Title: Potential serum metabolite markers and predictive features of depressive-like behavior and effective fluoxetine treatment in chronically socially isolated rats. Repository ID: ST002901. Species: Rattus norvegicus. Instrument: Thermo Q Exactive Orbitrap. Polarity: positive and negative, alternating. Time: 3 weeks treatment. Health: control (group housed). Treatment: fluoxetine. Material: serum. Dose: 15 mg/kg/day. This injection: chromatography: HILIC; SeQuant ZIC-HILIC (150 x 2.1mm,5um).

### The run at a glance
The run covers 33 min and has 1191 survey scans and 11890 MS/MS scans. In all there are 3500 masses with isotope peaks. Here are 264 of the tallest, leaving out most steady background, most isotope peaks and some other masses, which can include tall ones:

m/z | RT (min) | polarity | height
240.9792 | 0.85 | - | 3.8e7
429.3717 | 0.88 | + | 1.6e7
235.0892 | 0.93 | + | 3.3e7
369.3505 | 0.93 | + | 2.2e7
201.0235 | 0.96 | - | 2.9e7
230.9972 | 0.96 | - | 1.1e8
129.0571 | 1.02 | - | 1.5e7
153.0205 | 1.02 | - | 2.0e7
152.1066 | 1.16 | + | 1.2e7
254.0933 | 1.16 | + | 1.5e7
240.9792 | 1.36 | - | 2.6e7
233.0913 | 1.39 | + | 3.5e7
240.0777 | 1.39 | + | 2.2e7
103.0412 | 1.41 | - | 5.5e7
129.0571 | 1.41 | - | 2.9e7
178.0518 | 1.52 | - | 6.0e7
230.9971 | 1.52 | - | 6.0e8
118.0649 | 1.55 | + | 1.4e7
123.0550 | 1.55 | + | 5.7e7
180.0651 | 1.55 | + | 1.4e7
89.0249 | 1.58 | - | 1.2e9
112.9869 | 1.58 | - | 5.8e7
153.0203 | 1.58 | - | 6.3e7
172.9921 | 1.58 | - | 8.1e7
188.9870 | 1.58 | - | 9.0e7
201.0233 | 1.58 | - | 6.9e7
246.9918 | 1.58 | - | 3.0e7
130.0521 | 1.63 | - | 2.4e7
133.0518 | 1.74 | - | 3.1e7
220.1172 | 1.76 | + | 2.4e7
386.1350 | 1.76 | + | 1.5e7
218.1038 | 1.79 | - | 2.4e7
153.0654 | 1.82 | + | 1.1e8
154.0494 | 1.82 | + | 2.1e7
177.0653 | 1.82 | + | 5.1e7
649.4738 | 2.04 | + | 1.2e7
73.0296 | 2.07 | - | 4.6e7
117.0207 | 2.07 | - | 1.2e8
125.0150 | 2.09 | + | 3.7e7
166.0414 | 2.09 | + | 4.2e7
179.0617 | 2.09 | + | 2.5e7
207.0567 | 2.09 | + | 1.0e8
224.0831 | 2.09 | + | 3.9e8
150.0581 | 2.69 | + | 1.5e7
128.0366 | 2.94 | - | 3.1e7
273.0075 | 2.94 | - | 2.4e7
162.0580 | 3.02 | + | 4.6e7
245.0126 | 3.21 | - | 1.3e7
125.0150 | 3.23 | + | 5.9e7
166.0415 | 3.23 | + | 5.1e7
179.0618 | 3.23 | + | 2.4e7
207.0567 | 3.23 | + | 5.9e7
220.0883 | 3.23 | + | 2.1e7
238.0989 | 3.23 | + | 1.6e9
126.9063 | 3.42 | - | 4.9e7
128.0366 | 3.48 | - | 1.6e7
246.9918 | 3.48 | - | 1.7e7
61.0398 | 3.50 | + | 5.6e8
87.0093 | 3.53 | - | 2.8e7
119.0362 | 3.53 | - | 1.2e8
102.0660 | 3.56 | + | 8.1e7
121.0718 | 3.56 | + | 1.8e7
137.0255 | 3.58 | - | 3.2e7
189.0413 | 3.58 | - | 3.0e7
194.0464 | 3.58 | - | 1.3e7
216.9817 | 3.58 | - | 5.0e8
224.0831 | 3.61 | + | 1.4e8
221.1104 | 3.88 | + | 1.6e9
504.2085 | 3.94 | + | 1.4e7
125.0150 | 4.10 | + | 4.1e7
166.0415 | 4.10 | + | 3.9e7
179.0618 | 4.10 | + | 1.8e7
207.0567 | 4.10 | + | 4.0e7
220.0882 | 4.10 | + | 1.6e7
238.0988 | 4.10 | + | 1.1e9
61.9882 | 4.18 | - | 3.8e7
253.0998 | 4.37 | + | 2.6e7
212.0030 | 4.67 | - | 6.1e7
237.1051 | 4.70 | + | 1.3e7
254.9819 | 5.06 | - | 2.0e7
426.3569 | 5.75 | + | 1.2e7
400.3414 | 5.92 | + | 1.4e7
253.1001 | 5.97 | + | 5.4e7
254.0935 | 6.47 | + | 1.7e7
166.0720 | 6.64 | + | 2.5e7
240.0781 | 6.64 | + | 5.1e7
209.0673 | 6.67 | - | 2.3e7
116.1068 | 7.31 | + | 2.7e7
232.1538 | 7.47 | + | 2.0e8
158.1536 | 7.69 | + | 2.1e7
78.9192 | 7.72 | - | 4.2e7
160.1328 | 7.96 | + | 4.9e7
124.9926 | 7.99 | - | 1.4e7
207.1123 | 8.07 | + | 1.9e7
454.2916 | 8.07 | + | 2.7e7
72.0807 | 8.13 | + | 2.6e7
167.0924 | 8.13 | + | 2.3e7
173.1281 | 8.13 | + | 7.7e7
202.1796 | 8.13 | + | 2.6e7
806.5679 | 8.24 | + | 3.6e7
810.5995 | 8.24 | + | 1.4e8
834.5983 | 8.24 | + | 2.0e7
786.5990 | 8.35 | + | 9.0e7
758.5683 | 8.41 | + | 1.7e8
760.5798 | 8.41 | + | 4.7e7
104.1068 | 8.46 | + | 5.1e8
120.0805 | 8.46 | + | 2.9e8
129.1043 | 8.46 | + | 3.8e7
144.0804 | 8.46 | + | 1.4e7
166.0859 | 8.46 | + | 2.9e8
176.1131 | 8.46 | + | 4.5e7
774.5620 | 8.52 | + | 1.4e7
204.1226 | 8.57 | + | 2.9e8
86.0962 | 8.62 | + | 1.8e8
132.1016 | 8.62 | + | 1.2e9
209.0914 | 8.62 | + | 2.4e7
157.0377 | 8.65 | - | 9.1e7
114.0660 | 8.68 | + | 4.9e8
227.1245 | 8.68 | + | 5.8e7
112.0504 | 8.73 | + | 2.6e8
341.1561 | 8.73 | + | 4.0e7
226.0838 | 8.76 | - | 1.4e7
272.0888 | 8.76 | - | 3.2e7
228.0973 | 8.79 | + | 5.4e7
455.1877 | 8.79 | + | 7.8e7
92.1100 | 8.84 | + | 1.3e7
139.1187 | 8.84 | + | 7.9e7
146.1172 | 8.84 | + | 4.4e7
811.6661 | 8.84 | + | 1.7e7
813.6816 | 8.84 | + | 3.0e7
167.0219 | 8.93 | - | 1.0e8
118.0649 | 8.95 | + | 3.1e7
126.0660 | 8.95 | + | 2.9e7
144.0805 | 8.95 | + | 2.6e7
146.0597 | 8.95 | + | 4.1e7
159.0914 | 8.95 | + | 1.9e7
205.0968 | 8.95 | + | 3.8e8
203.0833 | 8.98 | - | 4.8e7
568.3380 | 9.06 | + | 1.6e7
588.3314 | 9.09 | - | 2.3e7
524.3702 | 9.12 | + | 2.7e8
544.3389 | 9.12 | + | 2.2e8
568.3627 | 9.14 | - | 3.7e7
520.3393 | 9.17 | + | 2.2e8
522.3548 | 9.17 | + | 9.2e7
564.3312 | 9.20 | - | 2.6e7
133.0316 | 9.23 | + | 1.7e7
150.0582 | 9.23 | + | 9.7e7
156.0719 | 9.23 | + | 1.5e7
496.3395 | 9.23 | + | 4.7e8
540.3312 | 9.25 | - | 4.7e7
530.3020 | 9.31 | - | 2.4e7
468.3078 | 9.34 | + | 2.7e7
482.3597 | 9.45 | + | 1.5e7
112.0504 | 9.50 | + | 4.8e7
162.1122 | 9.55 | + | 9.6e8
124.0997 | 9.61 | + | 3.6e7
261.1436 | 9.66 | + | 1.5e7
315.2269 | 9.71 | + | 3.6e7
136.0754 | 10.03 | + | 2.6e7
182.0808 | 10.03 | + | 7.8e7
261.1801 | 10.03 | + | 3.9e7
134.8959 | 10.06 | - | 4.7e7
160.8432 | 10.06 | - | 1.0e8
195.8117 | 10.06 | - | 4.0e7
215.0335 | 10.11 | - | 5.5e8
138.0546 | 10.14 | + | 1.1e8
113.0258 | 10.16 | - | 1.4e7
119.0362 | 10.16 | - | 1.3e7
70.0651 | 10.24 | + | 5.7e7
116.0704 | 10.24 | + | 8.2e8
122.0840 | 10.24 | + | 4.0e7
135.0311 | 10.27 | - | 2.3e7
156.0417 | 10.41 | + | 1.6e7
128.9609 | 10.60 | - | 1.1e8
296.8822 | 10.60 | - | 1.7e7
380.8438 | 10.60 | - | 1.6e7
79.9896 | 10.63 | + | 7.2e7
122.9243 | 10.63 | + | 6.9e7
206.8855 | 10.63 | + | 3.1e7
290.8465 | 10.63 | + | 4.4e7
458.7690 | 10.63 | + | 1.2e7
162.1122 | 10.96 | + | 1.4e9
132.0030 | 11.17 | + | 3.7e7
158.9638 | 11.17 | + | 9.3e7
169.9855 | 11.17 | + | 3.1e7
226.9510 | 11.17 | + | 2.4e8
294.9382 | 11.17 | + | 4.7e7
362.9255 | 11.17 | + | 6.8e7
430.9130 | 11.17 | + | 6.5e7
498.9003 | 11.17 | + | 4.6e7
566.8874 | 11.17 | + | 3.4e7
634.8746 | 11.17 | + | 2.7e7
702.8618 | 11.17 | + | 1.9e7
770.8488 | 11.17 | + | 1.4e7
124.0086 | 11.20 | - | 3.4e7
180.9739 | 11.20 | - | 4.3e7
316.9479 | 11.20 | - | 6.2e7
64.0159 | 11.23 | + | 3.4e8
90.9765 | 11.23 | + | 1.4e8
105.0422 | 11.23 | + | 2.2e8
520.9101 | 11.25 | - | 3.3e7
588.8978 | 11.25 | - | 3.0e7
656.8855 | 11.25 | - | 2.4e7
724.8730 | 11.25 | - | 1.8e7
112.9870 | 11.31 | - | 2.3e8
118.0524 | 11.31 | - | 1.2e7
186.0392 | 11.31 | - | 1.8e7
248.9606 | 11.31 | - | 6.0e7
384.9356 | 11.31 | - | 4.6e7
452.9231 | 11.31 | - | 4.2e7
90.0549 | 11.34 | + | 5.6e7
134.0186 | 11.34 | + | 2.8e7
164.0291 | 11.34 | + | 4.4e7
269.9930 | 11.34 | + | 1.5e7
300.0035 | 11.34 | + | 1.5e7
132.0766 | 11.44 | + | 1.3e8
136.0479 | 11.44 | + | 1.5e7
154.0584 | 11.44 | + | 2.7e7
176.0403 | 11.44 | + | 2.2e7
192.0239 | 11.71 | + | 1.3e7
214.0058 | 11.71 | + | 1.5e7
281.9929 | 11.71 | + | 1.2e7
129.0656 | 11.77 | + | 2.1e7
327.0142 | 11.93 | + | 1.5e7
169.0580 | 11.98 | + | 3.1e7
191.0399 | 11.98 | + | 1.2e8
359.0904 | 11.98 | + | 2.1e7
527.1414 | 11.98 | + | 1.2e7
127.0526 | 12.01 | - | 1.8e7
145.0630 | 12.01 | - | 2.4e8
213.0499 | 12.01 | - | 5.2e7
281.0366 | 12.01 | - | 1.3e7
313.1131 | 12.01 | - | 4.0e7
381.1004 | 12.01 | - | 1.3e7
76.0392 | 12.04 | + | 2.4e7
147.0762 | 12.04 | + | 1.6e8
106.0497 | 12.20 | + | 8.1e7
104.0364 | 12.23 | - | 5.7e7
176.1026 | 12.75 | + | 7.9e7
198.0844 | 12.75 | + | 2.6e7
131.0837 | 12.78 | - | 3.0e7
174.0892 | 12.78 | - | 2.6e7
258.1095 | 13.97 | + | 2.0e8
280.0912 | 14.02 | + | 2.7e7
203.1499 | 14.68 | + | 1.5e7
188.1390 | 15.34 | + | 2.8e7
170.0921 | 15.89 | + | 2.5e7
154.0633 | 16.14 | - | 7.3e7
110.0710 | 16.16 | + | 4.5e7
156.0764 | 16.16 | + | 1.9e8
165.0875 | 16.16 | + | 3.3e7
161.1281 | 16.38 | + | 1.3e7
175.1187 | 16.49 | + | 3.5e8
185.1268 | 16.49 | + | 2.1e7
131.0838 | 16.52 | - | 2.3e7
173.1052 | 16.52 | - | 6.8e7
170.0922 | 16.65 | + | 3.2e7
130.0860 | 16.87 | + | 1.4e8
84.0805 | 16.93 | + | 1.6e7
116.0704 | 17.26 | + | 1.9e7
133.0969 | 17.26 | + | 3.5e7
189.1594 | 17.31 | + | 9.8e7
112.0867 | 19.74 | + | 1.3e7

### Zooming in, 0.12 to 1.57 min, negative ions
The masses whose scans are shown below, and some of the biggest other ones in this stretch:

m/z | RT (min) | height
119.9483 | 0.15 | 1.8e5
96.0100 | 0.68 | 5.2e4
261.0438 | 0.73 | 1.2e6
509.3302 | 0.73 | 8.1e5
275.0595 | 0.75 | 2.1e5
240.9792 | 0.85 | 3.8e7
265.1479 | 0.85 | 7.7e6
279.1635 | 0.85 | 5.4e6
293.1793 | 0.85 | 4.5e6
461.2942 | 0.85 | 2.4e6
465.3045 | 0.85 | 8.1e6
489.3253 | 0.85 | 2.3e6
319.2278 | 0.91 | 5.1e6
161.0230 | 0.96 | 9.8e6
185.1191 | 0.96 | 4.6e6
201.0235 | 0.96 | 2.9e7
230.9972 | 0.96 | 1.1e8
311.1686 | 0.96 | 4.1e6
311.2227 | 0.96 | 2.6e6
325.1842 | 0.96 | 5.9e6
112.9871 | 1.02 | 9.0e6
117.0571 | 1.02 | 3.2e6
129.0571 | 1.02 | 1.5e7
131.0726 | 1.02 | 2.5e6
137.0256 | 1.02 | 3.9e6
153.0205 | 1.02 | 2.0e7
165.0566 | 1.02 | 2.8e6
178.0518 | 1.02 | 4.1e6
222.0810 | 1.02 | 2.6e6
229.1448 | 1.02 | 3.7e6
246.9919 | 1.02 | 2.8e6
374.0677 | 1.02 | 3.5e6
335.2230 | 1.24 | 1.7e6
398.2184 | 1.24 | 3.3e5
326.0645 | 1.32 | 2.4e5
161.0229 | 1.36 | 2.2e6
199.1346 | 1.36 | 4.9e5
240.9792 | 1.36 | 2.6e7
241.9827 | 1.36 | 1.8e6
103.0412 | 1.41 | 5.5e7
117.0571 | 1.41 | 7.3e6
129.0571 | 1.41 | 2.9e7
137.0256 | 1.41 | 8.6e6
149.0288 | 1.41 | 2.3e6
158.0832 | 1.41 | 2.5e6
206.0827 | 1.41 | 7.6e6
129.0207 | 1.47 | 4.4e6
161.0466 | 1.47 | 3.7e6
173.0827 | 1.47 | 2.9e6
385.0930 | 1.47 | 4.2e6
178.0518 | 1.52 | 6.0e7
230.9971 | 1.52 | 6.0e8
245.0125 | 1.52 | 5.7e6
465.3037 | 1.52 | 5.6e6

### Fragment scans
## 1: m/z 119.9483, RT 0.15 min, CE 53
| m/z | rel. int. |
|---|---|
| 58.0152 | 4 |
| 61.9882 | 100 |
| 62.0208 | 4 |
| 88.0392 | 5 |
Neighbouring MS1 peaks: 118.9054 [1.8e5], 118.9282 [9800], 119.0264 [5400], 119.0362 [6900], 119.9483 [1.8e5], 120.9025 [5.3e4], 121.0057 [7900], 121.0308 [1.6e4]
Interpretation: Reads as inorganic or metal-containing ion. Confidence 0.65.

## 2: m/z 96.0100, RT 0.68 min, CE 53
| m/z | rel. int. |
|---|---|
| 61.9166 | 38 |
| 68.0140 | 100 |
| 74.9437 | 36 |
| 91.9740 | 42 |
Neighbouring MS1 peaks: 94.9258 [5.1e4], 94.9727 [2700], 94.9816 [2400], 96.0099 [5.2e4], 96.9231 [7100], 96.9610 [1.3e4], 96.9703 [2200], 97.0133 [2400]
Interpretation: Reads as inorganic or metal-containing ion. Confidence 0.65.

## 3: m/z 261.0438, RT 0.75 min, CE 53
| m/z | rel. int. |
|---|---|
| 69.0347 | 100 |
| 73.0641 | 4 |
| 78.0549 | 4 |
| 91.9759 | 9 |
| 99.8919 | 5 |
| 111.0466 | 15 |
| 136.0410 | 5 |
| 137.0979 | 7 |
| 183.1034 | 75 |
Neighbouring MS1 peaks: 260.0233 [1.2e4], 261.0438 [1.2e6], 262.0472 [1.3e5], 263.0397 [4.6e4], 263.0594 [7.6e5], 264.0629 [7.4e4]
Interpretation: Best ion formula, uncertain: C10H13O6S-. A better scan would help confirm this. Confidence 0.69.

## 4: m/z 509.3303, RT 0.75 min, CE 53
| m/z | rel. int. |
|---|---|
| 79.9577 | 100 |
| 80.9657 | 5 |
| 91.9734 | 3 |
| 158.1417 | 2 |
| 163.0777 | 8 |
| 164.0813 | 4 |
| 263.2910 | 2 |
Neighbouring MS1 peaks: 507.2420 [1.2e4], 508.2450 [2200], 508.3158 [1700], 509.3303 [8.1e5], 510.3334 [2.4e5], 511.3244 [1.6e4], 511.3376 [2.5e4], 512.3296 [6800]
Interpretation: Ion C29H49O5S-, likely [M-H]- of C29H50O5S; structure open. Confidence 0.86. Likely class: Prenol lipids.
Candidates for C29H50O5S [M-H]-, with the chance of each:
- Cc1c(C)c2c(c(C)c1OS(=O)(=O)O)CCC(C)(CCCC(C)CCCC(C)CCCC(C)C)O2 (in silico) 0.21
- something else 0.79

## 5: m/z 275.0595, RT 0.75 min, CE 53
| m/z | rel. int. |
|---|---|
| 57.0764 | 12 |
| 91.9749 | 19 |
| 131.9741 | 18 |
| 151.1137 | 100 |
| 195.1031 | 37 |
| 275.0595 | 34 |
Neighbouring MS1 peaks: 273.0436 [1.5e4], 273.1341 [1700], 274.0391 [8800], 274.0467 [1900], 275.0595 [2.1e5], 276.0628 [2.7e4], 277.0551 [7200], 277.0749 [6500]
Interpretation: Best ion formula, uncertain: C11H15O6S-. A better scan would help confirm this. Confidence 0.80.

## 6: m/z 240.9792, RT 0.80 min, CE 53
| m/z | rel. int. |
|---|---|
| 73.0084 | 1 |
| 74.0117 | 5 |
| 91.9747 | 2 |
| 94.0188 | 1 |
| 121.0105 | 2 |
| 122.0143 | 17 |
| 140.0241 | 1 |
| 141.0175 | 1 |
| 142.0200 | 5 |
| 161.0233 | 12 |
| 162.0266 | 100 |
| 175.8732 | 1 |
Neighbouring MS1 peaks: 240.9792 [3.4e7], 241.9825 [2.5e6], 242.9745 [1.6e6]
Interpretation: Best ion formula, uncertain: C7H4F3O4S-. A better scan would help confirm this. Much of the strong signal is not assigned to this ion.

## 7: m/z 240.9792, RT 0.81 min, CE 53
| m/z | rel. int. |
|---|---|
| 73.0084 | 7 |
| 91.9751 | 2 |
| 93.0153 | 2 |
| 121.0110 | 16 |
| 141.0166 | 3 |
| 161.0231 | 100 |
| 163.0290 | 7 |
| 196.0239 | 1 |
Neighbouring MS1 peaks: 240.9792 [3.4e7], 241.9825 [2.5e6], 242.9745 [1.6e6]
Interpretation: Fragment formulas: 161.0231 C7H4F3O-, 121.0110 C4H3F2O2-. Ion C7H4F3O4S-, likely [M-H]- of C7H5F3O4S; structure open. Confidence 0.72. Likely class: Organic sulfuric acids and derivatives.

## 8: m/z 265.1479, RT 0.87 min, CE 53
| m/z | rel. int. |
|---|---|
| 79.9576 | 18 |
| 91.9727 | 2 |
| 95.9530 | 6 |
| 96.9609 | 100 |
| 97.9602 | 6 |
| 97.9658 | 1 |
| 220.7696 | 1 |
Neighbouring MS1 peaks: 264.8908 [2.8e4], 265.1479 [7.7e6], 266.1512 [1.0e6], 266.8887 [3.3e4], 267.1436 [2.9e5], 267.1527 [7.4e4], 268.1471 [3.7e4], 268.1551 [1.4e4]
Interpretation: [M-H]- of C12H26O4S; a weak lead is Dodecyl sulfate, CCCCCCCCCCCCOS(=O)(=O)O or something close to it. Confidence 0.61.

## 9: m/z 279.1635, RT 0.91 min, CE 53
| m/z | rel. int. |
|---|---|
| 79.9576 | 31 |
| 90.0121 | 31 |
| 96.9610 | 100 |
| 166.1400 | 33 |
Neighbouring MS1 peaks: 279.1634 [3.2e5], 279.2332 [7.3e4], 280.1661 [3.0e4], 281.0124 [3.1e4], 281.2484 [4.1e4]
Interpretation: Reads as inorganic or metal-containing ion. A better scan would help confirm this. Confidence 0.78.

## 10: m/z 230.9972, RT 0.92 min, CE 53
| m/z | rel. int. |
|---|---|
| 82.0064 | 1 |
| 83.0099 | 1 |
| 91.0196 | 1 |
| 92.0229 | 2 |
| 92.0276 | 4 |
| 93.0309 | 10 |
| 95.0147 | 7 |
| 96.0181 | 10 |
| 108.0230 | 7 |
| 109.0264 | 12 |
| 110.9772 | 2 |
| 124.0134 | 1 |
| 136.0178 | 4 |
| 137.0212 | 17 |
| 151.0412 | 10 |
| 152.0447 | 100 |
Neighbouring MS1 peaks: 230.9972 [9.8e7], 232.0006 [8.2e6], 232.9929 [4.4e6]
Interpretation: Assigned ions: 151.0412 C8H7O3-, 95.0147 C5H3O2-. Best ion formula, uncertain: C8H7O6S-. Much of the strong signal is not assigned to this ion.

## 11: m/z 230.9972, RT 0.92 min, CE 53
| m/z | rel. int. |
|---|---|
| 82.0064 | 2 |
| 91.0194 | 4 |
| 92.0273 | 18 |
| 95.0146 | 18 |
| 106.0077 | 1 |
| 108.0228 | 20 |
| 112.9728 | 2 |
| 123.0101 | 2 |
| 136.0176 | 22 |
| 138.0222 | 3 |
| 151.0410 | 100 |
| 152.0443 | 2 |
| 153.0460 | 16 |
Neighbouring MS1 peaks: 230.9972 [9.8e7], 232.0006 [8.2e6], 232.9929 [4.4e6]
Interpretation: Fragment formulas: 151.0410 C8H7O3-, 95.0146 C5H3O2-. Best ion formula, uncertain: C8H7O6S-. Confidence 0.89.
Candidates for C8H8O6S [M-H]-, with the chance of each:
- methyl-4-hydroxybenzoate O-sulfate, COC(=O)c1ccc(OS(=O)(=O)O)cc1 0.19
- Vanillin-4-sulfate, COc1cc(C=O)ccc1OS(=O)(=O)O 0.04
- something else 0.77

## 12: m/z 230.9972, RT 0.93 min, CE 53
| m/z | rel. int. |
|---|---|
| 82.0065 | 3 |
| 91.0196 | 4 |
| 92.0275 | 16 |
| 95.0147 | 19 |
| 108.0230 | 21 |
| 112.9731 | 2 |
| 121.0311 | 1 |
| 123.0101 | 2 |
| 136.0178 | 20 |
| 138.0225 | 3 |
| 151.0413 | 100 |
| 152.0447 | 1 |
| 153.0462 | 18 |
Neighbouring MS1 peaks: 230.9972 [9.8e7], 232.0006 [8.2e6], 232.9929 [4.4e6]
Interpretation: Fragments: 151.0413 C8H7O3-, 95.0147 C5H3O2-. Best ion formula, uncertain: C8H7O6S-. Confidence 0.89.
Candidates for C8H8O6S [M-H]-, with the chance of each:
- methyl-4-hydroxybenzoate O-sulfate, COC(=O)c1ccc(OS(=O)(=O)O)cc1 0.19
- Vanillin-4-sulfate, COc1cc(C=O)ccc1OS(=O)(=O)O 0.04
- something else 0.77

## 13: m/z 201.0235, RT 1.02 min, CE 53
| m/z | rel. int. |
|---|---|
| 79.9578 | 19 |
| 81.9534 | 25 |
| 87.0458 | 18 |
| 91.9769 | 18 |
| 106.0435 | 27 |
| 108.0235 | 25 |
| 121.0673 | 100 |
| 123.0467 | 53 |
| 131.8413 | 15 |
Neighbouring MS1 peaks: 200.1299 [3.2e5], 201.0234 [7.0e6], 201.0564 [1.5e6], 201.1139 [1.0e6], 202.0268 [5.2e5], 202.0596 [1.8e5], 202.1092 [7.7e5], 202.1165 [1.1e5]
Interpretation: Neutral losses: SO3 to 121.0673.

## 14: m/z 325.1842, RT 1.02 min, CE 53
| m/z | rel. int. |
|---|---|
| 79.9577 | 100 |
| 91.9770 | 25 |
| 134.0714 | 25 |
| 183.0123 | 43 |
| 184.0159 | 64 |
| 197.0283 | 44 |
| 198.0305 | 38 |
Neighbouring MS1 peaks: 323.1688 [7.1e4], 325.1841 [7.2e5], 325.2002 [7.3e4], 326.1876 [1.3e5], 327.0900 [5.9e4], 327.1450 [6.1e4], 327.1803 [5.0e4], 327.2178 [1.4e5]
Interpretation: Assigned product ions: 197.0283 C9H9O3S-, 183.0123 C8H7O3S-. Ion C18H29O3S-, likely [M-H]- of C18H30O3S; structure open. Confidence 0.80. Likely class: Benzene and substituted derivatives.

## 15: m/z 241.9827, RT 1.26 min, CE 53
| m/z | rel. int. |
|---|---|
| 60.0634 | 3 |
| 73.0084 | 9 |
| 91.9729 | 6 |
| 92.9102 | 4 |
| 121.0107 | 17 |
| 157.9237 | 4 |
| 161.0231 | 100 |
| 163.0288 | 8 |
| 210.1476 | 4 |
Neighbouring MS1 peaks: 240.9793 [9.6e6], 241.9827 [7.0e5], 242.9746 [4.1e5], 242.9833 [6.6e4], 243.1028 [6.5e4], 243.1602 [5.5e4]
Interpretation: Best ion formula, uncertain: C7H4F3O4S-. What was isolated is the M+1 isotope of that ion. Confidence 0.55.

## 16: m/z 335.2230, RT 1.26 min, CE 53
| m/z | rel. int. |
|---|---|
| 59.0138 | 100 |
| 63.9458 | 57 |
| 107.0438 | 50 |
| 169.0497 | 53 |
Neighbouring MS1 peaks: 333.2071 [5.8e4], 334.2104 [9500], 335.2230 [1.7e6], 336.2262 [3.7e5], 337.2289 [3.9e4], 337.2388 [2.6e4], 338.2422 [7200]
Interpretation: Best ion formula, uncertain: C20H31O4-.

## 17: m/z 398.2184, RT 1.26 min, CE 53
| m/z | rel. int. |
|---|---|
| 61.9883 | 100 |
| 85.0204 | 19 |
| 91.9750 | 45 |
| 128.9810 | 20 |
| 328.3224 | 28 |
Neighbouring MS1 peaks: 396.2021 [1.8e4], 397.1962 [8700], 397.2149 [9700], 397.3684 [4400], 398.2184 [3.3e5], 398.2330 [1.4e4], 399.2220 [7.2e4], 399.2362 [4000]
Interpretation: Candidate ion formulas, none certain: C20H32NO7- 0.23.

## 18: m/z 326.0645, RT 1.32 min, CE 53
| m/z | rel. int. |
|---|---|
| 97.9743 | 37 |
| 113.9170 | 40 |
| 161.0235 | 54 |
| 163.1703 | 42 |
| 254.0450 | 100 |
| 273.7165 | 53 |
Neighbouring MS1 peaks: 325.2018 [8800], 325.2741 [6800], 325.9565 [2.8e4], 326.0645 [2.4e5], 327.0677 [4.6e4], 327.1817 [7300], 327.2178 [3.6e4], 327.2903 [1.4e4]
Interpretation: Assigned product ions: 254.0450 C12H7F3NO2-, 161.0235 C7H4F3O-. [M-H]- of C15H12F3NO4; best candidate, uncertain: Fluazifop, CC(Oc1ccc(Oc2ccc(C(F)(F)F)cn2)cc1)C(=O)O. Much of the strong signal is not assigned to this ion.

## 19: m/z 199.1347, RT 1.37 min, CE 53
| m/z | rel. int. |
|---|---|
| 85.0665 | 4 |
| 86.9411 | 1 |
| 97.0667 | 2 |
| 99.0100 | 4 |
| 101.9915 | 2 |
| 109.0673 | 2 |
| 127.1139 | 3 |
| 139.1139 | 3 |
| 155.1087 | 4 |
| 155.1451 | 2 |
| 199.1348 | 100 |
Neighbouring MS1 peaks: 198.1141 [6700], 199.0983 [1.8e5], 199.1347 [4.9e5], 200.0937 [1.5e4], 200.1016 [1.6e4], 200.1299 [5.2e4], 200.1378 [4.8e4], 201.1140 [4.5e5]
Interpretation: Assigned product ions: 99.0100 C4H3O3-, 85.0665 C5H9O-. Best ion formula, uncertain: C11H19O3-. Confidence 0.89.

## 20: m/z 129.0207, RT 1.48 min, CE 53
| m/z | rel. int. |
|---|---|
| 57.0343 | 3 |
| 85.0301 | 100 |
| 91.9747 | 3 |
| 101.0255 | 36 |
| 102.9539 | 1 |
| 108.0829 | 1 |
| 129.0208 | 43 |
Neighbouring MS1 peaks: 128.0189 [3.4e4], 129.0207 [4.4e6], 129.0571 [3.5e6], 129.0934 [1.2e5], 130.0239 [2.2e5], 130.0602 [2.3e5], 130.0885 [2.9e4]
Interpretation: Neutral losses: CO to 101.0255.

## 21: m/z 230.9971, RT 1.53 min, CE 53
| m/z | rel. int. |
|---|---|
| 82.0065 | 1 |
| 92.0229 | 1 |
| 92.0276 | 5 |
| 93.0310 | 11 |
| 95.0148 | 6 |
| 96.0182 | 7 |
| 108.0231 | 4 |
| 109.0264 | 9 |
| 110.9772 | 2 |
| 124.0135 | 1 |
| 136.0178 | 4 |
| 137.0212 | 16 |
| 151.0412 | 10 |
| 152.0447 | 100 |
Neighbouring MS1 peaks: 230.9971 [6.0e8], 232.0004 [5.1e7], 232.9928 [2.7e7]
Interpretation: Best ion formula, uncertain: C8H7O6S-. Much of the strong signal is not assigned to this ion.

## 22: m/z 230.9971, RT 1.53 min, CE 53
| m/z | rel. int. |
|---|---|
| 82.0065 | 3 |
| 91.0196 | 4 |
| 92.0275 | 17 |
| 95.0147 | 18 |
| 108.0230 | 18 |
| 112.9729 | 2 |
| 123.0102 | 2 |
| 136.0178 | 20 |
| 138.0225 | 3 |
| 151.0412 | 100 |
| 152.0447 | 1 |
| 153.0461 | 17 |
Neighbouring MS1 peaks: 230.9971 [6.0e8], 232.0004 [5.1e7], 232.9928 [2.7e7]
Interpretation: Assigned product ions: 151.0412 C8H7O3-, 95.0147 C5H3O2-. [M-H]- of C8H8O6S; a weak lead is methyl-4-hydroxybenzoate O-sulfate, COC(=O)c1ccc(OS(=O)(=O)O)cc1 or something close to it. Confidence 0.50.
Candidates for C8H8O6S [M-H]-, with the chance of each:
- methyl-4-hydroxybenzoate O-sulfate, COC(=O)c1ccc(OS(=O)(=O)O)cc1 0.42
- Vanillin-4-sulfate, COc1cc(C=O)ccc1OS(=O)(=O)O 0.04
- COC(=O)c1cccc(OS(=O)(=O)O)c1 (in silico) 0.03
- something else 0.51

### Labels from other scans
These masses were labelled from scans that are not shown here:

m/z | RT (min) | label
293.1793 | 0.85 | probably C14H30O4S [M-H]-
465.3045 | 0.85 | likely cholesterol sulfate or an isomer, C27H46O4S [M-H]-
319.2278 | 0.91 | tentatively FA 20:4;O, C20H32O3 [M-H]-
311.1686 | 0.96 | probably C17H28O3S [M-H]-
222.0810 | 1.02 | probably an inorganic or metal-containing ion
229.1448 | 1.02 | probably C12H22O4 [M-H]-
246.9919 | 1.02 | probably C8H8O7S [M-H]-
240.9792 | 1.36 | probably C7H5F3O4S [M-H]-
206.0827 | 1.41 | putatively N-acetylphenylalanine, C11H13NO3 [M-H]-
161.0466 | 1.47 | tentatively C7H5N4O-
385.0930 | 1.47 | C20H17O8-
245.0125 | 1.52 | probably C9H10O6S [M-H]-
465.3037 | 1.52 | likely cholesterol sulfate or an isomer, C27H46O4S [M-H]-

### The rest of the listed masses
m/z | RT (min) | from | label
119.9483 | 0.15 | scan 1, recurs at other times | probably an inorganic or metal-containing ion (perhaps background, or a peak's tail)
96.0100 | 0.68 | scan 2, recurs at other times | probably an inorganic or metal-containing ion (perhaps background, or a peak's tail)
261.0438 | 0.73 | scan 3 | tentatively C10H13O6S-
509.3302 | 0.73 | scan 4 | probably C29H50O5S [M-H]-
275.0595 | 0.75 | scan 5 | tentatively C11H15O6S-
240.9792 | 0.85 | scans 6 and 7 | probably C7H5F3O4S [M-H]-
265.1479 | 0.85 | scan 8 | tentatively Dodecyl sulfate or an isomer, C12H26O4S [M-H]-, usually a lab contaminant
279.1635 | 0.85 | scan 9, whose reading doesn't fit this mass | unknown
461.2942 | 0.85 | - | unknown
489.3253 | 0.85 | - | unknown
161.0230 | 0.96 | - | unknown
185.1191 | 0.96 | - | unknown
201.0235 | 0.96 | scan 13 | unknown
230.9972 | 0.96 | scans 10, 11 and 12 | tentatively C8H7O6S- (the spectrum may be mixed)
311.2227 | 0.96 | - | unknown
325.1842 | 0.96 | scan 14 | probably C18H30O3S [M-H]-
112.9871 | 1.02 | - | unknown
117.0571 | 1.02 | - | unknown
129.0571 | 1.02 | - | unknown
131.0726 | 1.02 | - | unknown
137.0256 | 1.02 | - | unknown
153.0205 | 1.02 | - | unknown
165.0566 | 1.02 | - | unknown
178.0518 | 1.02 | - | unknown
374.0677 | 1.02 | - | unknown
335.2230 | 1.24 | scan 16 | tentatively C20H31O4-
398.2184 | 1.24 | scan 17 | unknown
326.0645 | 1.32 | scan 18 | tentatively Fluazifop, C15H12F3NO4 [M-H]- (the spectrum may be mixed)
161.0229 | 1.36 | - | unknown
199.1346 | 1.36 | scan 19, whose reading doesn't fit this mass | unknown
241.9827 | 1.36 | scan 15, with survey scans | probably an isotope peak of 240.9792
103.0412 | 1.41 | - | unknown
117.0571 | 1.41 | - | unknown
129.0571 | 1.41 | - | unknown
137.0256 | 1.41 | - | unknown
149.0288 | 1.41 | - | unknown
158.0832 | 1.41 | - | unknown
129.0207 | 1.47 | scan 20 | unknown
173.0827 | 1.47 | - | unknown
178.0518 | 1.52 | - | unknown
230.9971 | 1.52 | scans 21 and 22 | tentatively methyl-4-hydroxybenzoate O-sulfate or an isomer, C8H8O6S [M-H]-